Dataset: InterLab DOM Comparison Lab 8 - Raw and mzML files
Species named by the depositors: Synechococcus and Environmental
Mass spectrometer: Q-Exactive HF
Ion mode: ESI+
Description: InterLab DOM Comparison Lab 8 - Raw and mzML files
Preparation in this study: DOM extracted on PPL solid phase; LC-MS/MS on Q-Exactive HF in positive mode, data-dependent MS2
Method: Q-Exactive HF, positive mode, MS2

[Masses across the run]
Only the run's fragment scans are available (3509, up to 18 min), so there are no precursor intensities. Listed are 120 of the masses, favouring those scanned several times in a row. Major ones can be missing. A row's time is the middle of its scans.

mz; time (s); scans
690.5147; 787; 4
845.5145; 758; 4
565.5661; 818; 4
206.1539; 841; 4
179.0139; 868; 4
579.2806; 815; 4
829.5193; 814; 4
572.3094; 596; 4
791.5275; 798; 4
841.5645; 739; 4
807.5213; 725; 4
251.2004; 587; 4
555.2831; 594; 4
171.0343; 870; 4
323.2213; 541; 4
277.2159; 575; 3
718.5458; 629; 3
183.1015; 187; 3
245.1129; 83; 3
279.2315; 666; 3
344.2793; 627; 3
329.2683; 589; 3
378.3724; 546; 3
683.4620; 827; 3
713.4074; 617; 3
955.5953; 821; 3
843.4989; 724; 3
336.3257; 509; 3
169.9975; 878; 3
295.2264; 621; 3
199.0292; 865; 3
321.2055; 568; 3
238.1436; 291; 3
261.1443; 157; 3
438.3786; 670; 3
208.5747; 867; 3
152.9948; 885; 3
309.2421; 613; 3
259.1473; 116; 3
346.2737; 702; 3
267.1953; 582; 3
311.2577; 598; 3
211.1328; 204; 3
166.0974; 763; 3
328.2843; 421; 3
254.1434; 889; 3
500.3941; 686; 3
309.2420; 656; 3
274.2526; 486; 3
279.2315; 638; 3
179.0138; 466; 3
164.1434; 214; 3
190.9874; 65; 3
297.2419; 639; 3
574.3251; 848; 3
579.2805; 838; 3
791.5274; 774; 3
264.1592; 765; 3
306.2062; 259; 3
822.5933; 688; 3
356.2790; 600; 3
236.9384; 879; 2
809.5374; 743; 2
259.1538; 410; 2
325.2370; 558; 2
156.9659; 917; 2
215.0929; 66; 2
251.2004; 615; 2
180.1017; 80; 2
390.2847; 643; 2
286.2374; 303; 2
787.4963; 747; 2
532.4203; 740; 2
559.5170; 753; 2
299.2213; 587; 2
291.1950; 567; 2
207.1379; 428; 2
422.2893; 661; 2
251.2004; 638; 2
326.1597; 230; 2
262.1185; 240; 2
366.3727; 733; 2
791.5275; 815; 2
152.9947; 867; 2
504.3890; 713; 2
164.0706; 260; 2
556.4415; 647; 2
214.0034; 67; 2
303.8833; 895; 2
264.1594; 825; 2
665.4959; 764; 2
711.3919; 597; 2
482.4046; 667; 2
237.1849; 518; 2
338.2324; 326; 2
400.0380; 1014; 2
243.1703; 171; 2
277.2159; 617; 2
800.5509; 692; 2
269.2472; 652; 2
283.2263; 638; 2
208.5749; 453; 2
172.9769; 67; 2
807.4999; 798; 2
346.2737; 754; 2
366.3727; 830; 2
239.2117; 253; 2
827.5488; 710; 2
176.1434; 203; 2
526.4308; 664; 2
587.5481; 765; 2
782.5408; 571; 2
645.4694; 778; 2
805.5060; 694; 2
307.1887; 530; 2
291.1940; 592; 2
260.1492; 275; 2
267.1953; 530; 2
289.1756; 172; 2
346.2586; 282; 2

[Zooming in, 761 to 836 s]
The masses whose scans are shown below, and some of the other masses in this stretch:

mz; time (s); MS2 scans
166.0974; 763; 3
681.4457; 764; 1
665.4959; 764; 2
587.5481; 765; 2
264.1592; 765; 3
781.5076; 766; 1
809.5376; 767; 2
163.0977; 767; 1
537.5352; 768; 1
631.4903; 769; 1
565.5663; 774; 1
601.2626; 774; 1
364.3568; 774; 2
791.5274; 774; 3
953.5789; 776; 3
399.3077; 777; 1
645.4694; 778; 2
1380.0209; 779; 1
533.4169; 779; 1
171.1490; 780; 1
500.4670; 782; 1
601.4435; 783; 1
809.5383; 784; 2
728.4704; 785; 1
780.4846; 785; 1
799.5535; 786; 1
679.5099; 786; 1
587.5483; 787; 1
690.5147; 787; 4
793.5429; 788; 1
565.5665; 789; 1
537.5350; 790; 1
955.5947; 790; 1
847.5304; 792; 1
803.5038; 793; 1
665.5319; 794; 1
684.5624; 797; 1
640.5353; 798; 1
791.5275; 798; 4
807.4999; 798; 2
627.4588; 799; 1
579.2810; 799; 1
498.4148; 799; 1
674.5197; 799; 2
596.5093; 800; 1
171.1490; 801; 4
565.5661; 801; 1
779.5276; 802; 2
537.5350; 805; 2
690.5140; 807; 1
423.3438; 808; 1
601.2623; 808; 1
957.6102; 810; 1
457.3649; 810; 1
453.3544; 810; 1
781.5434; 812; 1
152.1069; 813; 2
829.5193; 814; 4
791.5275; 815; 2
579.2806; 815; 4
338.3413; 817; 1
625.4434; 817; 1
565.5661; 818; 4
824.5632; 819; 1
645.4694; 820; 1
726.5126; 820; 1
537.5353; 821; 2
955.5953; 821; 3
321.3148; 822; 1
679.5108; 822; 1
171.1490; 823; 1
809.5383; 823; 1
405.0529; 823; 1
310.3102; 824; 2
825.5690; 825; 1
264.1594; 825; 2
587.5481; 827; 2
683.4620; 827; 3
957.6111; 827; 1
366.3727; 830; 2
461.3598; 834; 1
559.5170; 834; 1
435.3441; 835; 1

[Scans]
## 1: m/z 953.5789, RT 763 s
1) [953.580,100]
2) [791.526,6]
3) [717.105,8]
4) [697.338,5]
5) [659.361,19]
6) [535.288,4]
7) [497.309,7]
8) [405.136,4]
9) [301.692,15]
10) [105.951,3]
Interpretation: Mass differences fit C6H10O5 to 791.526.

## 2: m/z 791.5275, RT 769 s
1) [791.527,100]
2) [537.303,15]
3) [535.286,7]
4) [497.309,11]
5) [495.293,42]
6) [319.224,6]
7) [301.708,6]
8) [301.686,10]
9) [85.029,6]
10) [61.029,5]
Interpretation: Low-mass fragments fit 85.029 C4H5O2+.

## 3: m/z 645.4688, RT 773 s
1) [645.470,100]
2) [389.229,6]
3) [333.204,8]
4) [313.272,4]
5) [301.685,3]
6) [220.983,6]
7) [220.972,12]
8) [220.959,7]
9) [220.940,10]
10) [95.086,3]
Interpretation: Tentative composition C37H66NaO7+. A better scan would help confirm this.

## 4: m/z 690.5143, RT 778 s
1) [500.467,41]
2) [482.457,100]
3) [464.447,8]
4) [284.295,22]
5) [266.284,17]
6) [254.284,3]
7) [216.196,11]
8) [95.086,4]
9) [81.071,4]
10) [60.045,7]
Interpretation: Probably HexCer 31:1;O4, C37H71NO10, as [M+H]+. Estimated probability 0.80.
Peak formulas, by exact mass:
- 60.045: C2H6NO+
- 95.086: C7H11+
- 216.196: C12H26NO2+
- 266.284: C18H36N+
- 284.295: C18H38NO+
- 464.447: C30H58NO2+
- 482.457: C30H60NO3+
- 500.467: C30H62NO4+

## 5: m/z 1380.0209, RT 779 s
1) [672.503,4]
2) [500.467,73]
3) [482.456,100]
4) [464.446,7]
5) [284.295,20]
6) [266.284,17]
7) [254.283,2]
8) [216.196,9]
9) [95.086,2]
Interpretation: Probably HexCer 31:1;O4, C37H71NO10, as [2M+H]+. This ion alone may not settle the call. Estimated probability 0.71.
Peak formulas, by exact mass:
- 216.196: C12H26NO2+
- 266.284: C18H36N+
- 284.295: C18H38NO+
- 464.446: C30H58NO2+
- 482.456: C30H60NO3+
- 500.467: C30H62NO4+

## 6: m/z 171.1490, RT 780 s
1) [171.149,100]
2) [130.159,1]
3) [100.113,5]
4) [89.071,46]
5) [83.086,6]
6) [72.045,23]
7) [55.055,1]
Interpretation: C9H19N2O+; most likely C9H18N2O as [M+H]+. No structure assigned. Estimated probability 0.90.
Possible structures for C9H18N2O [M+H]+ (probability):
- 3-Cyclohexyl-1,1-dimethylurea, CN(C)C(=O)NC1CCCCC1 (28%)
- other (72%)
Peak formulas, by exact mass:
- 72.045: C3H6NO+ (loss of C6H13N)
- 83.086: C6H11+ (loss of C3H8N2O)
- 89.071: C3H9N2O+ (loss of C6H10)
- 100.113: C6H14N+ (loss of C3H5NO)
- 171.149: C9H19N2O+ (precursor)

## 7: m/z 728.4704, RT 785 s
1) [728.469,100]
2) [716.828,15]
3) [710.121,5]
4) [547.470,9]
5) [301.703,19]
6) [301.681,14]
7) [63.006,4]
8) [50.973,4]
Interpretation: Elutes with scan 4, and the two masses fit one molecule, C37H71NO10, as [M+H]+ there and [M+K]+ here. So this ion is probably C37H71KNO10+.

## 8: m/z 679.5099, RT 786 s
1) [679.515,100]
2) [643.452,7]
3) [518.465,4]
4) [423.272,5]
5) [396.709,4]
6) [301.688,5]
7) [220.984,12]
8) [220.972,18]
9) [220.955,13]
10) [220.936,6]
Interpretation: Reads as inorganic or metal-containing ion. Estimated probability 0.80.

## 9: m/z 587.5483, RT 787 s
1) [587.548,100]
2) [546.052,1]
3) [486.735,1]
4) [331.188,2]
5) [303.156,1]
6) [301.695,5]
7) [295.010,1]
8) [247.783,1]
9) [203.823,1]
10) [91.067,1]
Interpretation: The ion is C36H72N2NaO2+. This ion alone may not settle the call.

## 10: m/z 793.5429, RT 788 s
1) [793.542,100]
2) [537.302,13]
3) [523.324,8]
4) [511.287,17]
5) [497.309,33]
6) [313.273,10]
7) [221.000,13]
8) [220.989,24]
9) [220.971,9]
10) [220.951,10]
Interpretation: No confident match or formula.

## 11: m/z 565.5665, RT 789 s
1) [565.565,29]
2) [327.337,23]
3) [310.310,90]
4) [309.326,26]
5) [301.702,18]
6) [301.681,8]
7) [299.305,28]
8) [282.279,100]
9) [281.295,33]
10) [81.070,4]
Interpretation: Likely N-[2-(hexadecanoylamino)ethyl]octadecanamide, CCCCCCCCCCCCCCCCCC(=O)NCCNC(=O)CCCCCCCCCCCCCCC or a close isomer (C36H72N2O2, [M+H]+). Estimated probability 0.72.
Peak formulas, by exact mass:
- 81.070: C6H9+
- 281.295: C18H37N2+
- 282.279: C18H36NO+
- 309.326: C20H41N2+
- 310.310: C20H40NO+
- 327.337: C20H43N2O+
- 565.565: C36H73N2O2+ (precursor)

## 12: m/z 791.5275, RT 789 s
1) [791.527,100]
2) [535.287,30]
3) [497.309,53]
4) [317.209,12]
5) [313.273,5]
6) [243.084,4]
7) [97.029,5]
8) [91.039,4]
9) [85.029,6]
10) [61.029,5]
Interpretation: Tentative composition C43H76NaO11+. Estimated probability 0.68.
Peak formulas, by exact mass:
- 61.029: C2H5O2+
- 85.029: C4H5O2+
- 91.039: C3H7O3+
- 97.029: C5H5O2+
- 243.084: C9H16NaO6+
- 317.209: C18H30NaO3+
- 497.309: C25H46NaO8+
- 535.287: C27H44NaO9+
- 791.527: C43H76NaO11+ (precursor)

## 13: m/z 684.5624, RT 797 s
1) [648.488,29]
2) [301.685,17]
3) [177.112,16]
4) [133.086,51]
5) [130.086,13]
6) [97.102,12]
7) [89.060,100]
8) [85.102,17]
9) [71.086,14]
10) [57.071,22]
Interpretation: C36H78NO10+; most likely C36H74O10 as [M+NH4]+. No structure assigned. Estimated probability 0.75. Likely class: Organooxygen compounds.
Possible structures for C36H74O10 [M+NH4]+ (probability):
- CCCCCCCCCCCCCCCCCCOCCOCCOCCOCCOCCOCCOCCOCCOCCO (29%)
- CCCCCCCCCCOCCOCCOCCOCCOCCOCCOCCOCCOCCOCCCCCCCC (9%)
- other (62%)
Peak formulas, by exact mass:
- 57.071: C4H9+
- 71.086: C5H11+
- 85.102: C6H13+
- 97.102: C7H13+

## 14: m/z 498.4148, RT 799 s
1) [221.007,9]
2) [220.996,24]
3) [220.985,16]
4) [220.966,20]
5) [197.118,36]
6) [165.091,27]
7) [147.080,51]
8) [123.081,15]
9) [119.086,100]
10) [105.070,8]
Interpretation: Tentative formulas, best first: C29H56NO5+ 0.70. Assuming C29H56NO5+: fragments: 197.118 C11H17O3+, 165.091 C10H13O2+, 147.080 C10H11O+, 123.081 C8H11O+, 119.086 C9H11+, 105.070 C8H9+.

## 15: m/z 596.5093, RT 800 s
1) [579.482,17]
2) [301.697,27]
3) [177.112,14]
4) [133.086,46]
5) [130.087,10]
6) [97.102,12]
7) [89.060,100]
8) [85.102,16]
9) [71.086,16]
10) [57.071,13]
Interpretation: Tentatively CCCCCCCCCCCCCCCCCCOCCOCCOCCOCCOCCOCCOCCO or a related isomer (C32H66O8, [M+NH4]+). Estimated probability 0.56.
Peak formulas, by exact mass:
- 57.071: C4H9+
- 71.086: C5H11+
- 85.102: C6H13+
- 97.102: C7H13+

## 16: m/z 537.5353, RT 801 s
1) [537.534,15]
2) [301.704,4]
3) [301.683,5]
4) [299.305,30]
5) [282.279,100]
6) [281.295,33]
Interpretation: Likely N-[2-(hexadecanoylamino)ethyl]hexadecanamide, CCCCCCCCCCCCCCCC(=O)NCCNC(=O)CCCCCCCCCCCCCCC or a close isomer (C34H68N2O2, [M+H]+). Estimated probability 0.72. Likely class: Fatty Acyls.
Peak formulas, by exact mass:
- 281.295: C18H37N2+
- 282.279: C18H36NO+
- 299.305: C18H39N2O+
- 537.534: C34H69N2O2+ (precursor)

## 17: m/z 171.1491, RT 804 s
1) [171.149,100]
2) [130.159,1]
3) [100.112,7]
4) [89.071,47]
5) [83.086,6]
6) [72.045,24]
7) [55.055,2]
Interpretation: C9H19N2O+; most likely C9H18N2O as [M+H]+. No structure assigned. Estimated probability 0.89.
Possible structures for C9H18N2O [M+H]+ (probability):
- 3-Cyclohexyl-1,1-dimethylurea, CN(C)C(=O)NC1CCCCC1 (28%)
- other (72%)
Peak formulas, by exact mass:
- 72.045: C3H6NO+ (loss of C6H13N)
- 83.086: C6H11+ (loss of C3H8N2O)
- 89.071: C3H9N2O+ (loss of C6H10)
- 100.112: C6H14N+ (loss of C3H5NO)
- 171.149: C9H19N2O+ (precursor)

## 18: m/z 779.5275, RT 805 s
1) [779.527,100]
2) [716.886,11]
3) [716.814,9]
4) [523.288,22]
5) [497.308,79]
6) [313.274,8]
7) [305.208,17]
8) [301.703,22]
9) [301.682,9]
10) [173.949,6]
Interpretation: Unassigned.

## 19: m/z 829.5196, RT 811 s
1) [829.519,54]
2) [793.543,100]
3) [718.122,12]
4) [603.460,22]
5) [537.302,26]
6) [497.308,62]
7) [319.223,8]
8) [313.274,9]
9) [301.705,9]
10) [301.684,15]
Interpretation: Unknown.

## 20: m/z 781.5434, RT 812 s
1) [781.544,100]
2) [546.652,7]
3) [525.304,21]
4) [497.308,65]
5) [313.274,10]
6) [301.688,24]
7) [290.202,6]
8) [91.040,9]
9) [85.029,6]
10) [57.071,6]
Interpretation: Low-mass fragments fit 91.040 C3H7O3+, 85.029 C4H5O2+.

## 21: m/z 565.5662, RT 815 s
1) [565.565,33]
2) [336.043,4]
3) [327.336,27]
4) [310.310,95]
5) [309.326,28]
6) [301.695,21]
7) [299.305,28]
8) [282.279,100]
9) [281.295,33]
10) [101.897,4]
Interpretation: Likely N-[2-(hexadecanoylamino)ethyl]octadecanamide, CCCCCCCCCCCCCCCCCC(=O)NCCNC(=O)CCCCCCCCCCCCCCC or a close isomer (C36H72N2O2, [M+H]+). Estimated probability 0.72. Likely class: Fatty Acyls.
Peak formulas, by exact mass:
- 281.295: C18H37N2+
- 282.279: C18H36NO+
- 299.305: C18H39N2O+
- 309.326: C20H41N2+
- 310.310: C20H40NO+
- 565.565: C36H73N2O2+ (precursor)

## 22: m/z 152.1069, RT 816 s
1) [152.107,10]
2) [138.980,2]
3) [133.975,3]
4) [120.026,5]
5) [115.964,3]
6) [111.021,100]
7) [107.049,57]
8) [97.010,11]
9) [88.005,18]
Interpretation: Tentative composition C9H14NO+. Much of the strong signal is not assigned to this ion.

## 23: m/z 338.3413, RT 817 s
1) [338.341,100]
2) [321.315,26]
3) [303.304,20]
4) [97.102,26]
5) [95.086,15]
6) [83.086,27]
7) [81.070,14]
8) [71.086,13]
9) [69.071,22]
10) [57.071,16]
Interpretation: C22H44NO+; most likely C22H43NO as [M+H]+. No structure assigned. Estimated probability 0.95. Likely class: Fatty Acyls.
Peak formulas, by exact mass:
- 57.071: C4H9+
- 69.071: C5H9+
- 71.086: C5H11+
- 81.070: C6H9+
- 83.086: C6H11+
- 95.086: C7H11+
- 97.102: C7H13+
- 303.304: C22H39+ (loss of H2O + NH3)
- 321.315: C22H41O+ (loss of NH3)
- 338.341: C22H44NO+ (precursor)

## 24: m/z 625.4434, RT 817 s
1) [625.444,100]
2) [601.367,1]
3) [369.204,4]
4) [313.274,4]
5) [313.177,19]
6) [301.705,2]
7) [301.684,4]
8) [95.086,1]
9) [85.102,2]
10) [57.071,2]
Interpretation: Tentative composition C37H62NaO6+. This ion alone may not settle the call.

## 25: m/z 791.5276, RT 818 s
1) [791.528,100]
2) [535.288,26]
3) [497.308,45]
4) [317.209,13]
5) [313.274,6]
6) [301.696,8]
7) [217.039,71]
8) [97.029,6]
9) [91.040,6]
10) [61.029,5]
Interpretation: Low-mass fragments fit 97.029 C5H5O2+, 91.040 C3H7O3+.

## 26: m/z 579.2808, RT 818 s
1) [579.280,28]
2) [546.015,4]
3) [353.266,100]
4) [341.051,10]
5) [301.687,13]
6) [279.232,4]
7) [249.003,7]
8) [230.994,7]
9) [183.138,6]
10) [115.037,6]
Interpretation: Tentatively the lipid SQMG 16:0 (C25H48O11S, [M+Na]+). Estimated probability 0.54.
Peak formulas, by exact mass:
- 115.037: C3H8NaO3+
- 183.138: C11H19O2+
- 341.051: C9H18NaO10S+
- 353.266: C19H38NaO4+
- 579.280: C25H48NaO11S+ (precursor)

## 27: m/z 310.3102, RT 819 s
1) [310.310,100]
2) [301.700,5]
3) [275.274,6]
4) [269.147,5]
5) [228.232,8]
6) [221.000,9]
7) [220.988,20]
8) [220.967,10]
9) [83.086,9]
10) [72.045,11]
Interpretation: The ion is C20H40NO+. Possibly formed in the source. Estimated probability 0.99.
Peak formulas, by exact mass:
- 72.045: C3H6NO+
- 83.086: C6H11+
- 228.232: C14H30NO+ (loss of C6H10)
- 275.274: C20H35+ (loss of H2O + NH3)
- 310.310: C20H40NO+ (precursor)

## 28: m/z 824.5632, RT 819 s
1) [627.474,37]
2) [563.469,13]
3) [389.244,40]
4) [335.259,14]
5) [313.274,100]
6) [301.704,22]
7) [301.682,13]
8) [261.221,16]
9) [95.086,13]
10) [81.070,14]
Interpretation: Low-mass fragments fit 95.086 C7H11+, 81.070 C6H9+.

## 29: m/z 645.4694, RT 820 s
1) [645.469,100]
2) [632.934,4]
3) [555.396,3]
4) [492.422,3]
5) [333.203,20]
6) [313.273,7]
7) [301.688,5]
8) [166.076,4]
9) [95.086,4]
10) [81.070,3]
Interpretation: C37H66NaO7+; most likely C37H66O7 as [M+Na]+. No structure assigned. Estimated probability 0.79.
Possible structures for C37H66O7 [M+Na]+ (probability):
- Bullatacin, CCCCCCCCCCC(O)C1CCC(C2CCC(C(O)CCCCCCCCCCC(O)CC3=CC(C)OC3=O)O2)O1 (16%)
- Squamocin, CCCCCCC(O)CCCC(O)C1CCC(C2CCC(C(O)CCCCCCCCCCCCC3=CC(C)OC3=O)O2)O1 (4%)
- Bullatacinone, CCCCCCCCCCC(O)C1CCC(C2CCC(C(O)CCCCCCCCCCC3CC(CC(C)=O)C(=O)O3)O2)O1 (4%)
- other (76%)
Peak formulas, by exact mass:
- 81.070: C6H9+
- 95.086: C7H11+
- 333.203: C18H30NaO4+
- 645.469: C37H66NaO7+ (precursor)

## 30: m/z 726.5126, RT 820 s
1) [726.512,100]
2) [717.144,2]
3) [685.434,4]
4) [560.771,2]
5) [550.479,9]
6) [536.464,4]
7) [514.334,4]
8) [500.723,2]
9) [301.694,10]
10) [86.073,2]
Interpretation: Tentative composition C38H73NNaO10+. A better scan would help confirm this.

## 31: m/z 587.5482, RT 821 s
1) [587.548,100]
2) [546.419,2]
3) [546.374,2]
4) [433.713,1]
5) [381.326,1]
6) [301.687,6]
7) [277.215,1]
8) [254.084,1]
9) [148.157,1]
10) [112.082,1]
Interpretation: The ion is C36H72N2NaO2+. This ion alone may not settle the call.

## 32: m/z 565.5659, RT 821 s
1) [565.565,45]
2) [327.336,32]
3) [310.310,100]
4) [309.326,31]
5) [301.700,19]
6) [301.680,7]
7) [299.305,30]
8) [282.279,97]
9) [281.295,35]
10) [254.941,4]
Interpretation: Likely N-[2-(hexadecanoylamino)ethyl]octadecanamide, CCCCCCCCCCCCCCCCCC(=O)NCCNC(=O)CCCCCCCCCCCCCCC or a close isomer (C36H72N2O2, [M+H]+). Estimated probability 0.73. Likely class: Fatty Acyls.
Peak formulas, by exact mass:
- 281.295: C18H37N2+
- 282.279: C18H36NO+
- 299.305: C18H39N2O+
- 309.326: C20H41N2+
- 310.310: C20H40NO+
- 565.565: C36H73N2O2+ (precursor)

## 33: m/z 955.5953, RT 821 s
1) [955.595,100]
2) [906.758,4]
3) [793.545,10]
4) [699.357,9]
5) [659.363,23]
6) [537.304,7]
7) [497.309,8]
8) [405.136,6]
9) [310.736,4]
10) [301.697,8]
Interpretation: Mass differences fit C6H10O5 to 793.545.

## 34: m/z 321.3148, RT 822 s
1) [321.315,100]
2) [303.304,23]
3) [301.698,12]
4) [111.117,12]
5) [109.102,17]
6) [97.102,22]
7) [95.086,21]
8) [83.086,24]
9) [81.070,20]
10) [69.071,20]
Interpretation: The ion is C22H41O+. Estimated probability 0.98. Likely class: Fatty Acyls. A better scan would help confirm this.
Peak formulas, by exact mass:
- 69.071: C5H9+
- 81.070: C6H9+
- 83.086: C6H11+
- 95.086: C7H11+
- 97.102: C7H13+
- 109.102: C8H13+
- 111.117: C8H15+
- 303.304: C22H39+ (loss of H2O)
- 321.315: C22H41O+ (precursor)

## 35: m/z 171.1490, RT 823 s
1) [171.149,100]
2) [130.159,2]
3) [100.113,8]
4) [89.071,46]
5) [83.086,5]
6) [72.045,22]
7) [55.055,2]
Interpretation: C9H19N2O+; most likely C9H18N2O as [M+H]+. No structure assigned. Estimated probability 0.89.
Possible structures for C9H18N2O [M+H]+ (probability):
- 3-Cyclohexyl-1,1-dimethylurea, CN(C)C(=O)NC1CCCCC1 (28%)
- other (72%)
Peak formulas, by exact mass:
- 72.045: C3H6NO+ (loss of C6H13N)
- 83.086: C6H11+ (loss of C3H8N2O)
- 89.071: C3H9N2O+ (loss of C6H10)
- 100.113: C6H14N+ (loss of C3H5NO)
- 171.149: C9H19N2O+ (precursor)

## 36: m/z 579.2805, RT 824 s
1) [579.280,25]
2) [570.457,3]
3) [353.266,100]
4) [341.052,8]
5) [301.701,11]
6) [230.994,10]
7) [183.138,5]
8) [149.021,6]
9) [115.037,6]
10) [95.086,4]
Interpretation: Tentatively the lipid SQMG 16:0 (C25H48O11S, [M+Na]+). Estimated probability 0.55.
Peak formulas, by exact mass:
- 95.086: C7H11+
- 115.037: C3H8NaO3+
- 183.138: C11H19O2+
- 341.052: C9H18NaO10S+
- 353.266: C19H38NaO4+
- 579.280: C25H48NaO11S+ (precursor)

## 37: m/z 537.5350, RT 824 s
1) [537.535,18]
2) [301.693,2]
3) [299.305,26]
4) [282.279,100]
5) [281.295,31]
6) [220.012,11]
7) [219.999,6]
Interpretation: Likely N-[2-(hexadecanoylamino)ethyl]hexadecanamide, CCCCCCCCCCCCCCCC(=O)NCCNC(=O)CCCCCCCCCCCCCCC or a close isomer (C34H68N2O2, [M+H]+). Estimated probability 0.72. Likely class: Fatty Acyls.
Peak formulas, by exact mass:
- 281.295: C18H37N2+
- 282.279: C18H36NO+
- 299.305: C18H39N2O+
- 537.535: C34H69N2O2+ (precursor)

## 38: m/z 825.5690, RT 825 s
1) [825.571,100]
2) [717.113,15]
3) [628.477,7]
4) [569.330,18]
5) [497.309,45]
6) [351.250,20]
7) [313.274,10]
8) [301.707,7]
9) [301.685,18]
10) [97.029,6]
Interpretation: Low-mass fragments fit 97.029 C5H5O2+.

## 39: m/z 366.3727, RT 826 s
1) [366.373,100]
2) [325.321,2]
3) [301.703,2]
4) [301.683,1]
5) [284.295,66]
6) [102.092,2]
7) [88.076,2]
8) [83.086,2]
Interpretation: Likely N-cyclohexyloctadecanamide, CCCCCCCCCCCCCCCCCC(=O)NC1CCCCC1 or a close isomer (C24H47NO, [M+H]+). Estimated probability 0.77. Likely class: Fatty Acyls.
Peak formulas, by exact mass:
- 284.295: C18H38NO+ (loss of C6H10)
- 366.373: C24H48NO+ (precursor)

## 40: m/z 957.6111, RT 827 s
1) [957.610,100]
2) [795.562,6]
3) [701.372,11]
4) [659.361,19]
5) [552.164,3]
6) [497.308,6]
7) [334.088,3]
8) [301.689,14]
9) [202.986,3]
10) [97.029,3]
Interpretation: Mass differences fit C6H10O5 to 795.562. Low-mass fragments fit 97.029 C5H5O2+.

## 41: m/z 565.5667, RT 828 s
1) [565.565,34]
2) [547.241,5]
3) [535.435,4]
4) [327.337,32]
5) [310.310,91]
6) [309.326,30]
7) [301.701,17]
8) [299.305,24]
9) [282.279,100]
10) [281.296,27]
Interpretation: Likely N-[2-(hexadecanoylamino)ethyl]octadecanamide, CCCCCCCCCCCCCCCCCC(=O)NCCNC(=O)CCCCCCCCCCCCCCC or a close isomer (C36H72N2O2, [M+H]+). Estimated probability 0.73. Likely class: Fatty Acyls.
Peak formulas, by exact mass:
- 281.296: C18H37N2+
- 282.279: C18H36NO+
- 310.310: C20H40NO+
- 327.337: C20H43N2O+
- 565.565: C36H73N2O2+ (precursor)

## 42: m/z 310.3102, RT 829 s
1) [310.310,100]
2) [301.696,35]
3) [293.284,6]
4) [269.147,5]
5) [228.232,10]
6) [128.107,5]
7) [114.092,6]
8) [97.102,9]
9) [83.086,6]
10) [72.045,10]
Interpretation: The ion is C20H40NO+. Possibly formed in the source. Estimated probability 0.92.
Peak formulas, by exact mass:
- 72.045: C3H6NO+
- 83.086: C6H11+
- 97.102: C7H13+
- 114.092: C6H12NO+
- 128.107: C7H14NO+
- 228.232: C14H30NO+ (loss of C6H10)
- 293.284: C20H37O+ (loss of NH3)
- 310.310: C20H40NO+ (precursor)

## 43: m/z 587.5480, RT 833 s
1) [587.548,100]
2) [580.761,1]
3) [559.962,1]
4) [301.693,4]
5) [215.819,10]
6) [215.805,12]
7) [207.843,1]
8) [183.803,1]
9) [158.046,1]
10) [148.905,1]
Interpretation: The ion is C36H72N2NaO2+. This ion alone may not settle the call.

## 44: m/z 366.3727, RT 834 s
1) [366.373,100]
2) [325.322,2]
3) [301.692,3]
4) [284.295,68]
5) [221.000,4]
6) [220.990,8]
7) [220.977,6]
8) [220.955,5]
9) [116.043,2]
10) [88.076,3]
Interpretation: Tentatively N-cyclohexyloctadecanamide, CCCCCCCCCCCCCCCCCC(=O)NC1CCCCC1 or a related isomer (C24H47NO, [M+H]+). Estimated probability 0.51.
Possible structures for C24H47NO [M+H]+ (probability):
- N-cyclohexyloctadecanamide, CCCCCCCCCCCCCCCCCC(=O)NC1CCCCC1 (37%)
- other (63%)
Peak formulas, by exact mass:
- 284.295: C18H38NO+ (loss of C6H10)
- 366.373: C24H48NO+ (precursor)

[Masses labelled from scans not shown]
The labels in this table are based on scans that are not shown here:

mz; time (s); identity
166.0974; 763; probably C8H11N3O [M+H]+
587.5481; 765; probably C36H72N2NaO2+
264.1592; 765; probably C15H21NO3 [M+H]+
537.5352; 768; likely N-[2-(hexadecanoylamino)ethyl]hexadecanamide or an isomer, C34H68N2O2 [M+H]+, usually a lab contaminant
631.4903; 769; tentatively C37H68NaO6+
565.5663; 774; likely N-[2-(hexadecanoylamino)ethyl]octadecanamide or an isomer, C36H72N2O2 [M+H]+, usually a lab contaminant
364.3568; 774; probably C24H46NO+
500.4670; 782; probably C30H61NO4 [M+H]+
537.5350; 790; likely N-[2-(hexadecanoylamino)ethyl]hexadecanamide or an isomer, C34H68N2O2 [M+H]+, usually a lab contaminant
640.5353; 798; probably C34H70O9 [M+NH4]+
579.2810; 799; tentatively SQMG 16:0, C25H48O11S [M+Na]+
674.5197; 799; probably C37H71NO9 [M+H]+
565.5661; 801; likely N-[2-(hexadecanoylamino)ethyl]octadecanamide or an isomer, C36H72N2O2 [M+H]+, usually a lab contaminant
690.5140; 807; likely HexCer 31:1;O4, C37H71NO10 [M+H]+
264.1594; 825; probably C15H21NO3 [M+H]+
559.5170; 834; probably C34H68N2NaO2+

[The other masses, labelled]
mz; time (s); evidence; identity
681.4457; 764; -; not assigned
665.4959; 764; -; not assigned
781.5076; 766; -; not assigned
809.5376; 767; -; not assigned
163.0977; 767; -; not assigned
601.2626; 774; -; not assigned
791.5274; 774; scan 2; not assigned
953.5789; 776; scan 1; not assigned
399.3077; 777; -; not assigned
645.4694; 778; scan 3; tentatively C37H66NaO7+
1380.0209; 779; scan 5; likely HexCer 31:1;O4, C37H71NO10 [2M+H]+
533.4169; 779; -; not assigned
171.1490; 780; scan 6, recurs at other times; probably C9H18N2O [M+H]+ (perhaps background, or a peak's tail)
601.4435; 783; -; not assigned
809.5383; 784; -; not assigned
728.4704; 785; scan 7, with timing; probably [M+K]+ of the molecule that gives 690.5147 (likely HexCer 31:1;O4)
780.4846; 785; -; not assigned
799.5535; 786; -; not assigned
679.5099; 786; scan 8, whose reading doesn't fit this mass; not assigned
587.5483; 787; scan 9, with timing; probably [M+Na]+ of the molecule that gives 565.5665 (likely N-[2-(hexadecanoylamino)ethyl]octadecanamide or an isomer), usually a lab contaminant
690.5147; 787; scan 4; likely HexCer 31:1;O4, C37H71NO10 [M+H]+
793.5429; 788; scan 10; not assigned
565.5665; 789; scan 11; likely N-[2-(hexadecanoylamino)ethyl]octadecanamide or an isomer, C36H72N2O2 [M+H]+, usually a lab contaminant
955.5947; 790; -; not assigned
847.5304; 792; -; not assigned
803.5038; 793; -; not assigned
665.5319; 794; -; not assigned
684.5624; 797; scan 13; probably C36H74O10 [M+NH4]+
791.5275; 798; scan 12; tentatively C43H76NaO11+
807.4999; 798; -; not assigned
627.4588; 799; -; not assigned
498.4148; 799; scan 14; not assigned
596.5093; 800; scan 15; tentatively CCCCCCCCCCCCCCCCCCOCCOCCOCCOCCOCCOCCOCCO or an isomer, C32H66O8 [M+NH4]+, usually a lab contaminant
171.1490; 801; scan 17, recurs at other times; probably C9H18N2O [M+H]+ (perhaps background, or a peak's tail)
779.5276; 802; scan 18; not assigned
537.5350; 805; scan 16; likely N-[2-(hexadecanoylamino)ethyl]hexadecanamide or an isomer, C34H68N2O2 [M+H]+, usually a lab contaminant
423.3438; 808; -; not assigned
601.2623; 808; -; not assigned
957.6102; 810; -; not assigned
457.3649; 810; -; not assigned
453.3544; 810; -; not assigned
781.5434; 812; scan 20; not assigned
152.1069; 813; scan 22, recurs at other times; tentatively C9H14NO+ (the spectrum may be mixed) (perhaps background, or a peak's tail)
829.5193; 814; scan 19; not assigned
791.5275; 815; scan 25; not assigned
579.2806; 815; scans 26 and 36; tentatively SQMG 16:0, C25H48O11S [M+Na]+
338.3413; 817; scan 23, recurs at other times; probably C22H43NO [M+H]+ (perhaps background, or a peak's tail)
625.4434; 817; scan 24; tentatively C37H62NaO6+
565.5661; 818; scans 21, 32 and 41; likely N-[2-(hexadecanoylamino)ethyl]octadecanamide or an isomer, C36H72N2O2 [M+H]+, usually a lab contaminant
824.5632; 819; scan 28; not assigned
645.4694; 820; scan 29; probably C37H66O7 [M+Na]+
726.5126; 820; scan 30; tentatively C38H73NNaO10+
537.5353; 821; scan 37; likely N-[2-(hexadecanoylamino)ethyl]hexadecanamide or an isomer, C34H68N2O2 [M+H]+, usually a lab contaminant
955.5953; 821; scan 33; not assigned
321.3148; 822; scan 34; probably C22H41O+
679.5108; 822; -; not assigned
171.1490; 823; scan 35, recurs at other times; probably C9H18N2O [M+H]+ (perhaps background, or a peak's tail)
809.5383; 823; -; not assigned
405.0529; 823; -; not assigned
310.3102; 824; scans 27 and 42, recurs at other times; C20H40NO+ (perhaps background, or a peak's tail)
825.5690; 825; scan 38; not assigned
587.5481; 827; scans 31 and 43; probably C36H72N2NaO2+
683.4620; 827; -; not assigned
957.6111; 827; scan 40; not assigned
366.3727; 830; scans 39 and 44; likely N-cyclohexyloctadecanamide or an isomer, C24H47NO [M+H]+, usually a lab contaminant
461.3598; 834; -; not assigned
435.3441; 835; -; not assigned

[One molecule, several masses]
- At 787 s, 2 masses probably come from one molecule, likely HexCer 31:1;O4 (C37H71NO10): 690.5147 [M+H]+ and 728.4704 [M+K]+.
- At 789 s, 2 masses probably come from one molecule, likely N-[2-(hexadecanoylamino)ethyl]octadecanamide or an isomer (C36H72N2O2), usually a lab contaminant: 565.5665 [M+H]+ and 587.5483 [M+Na]+.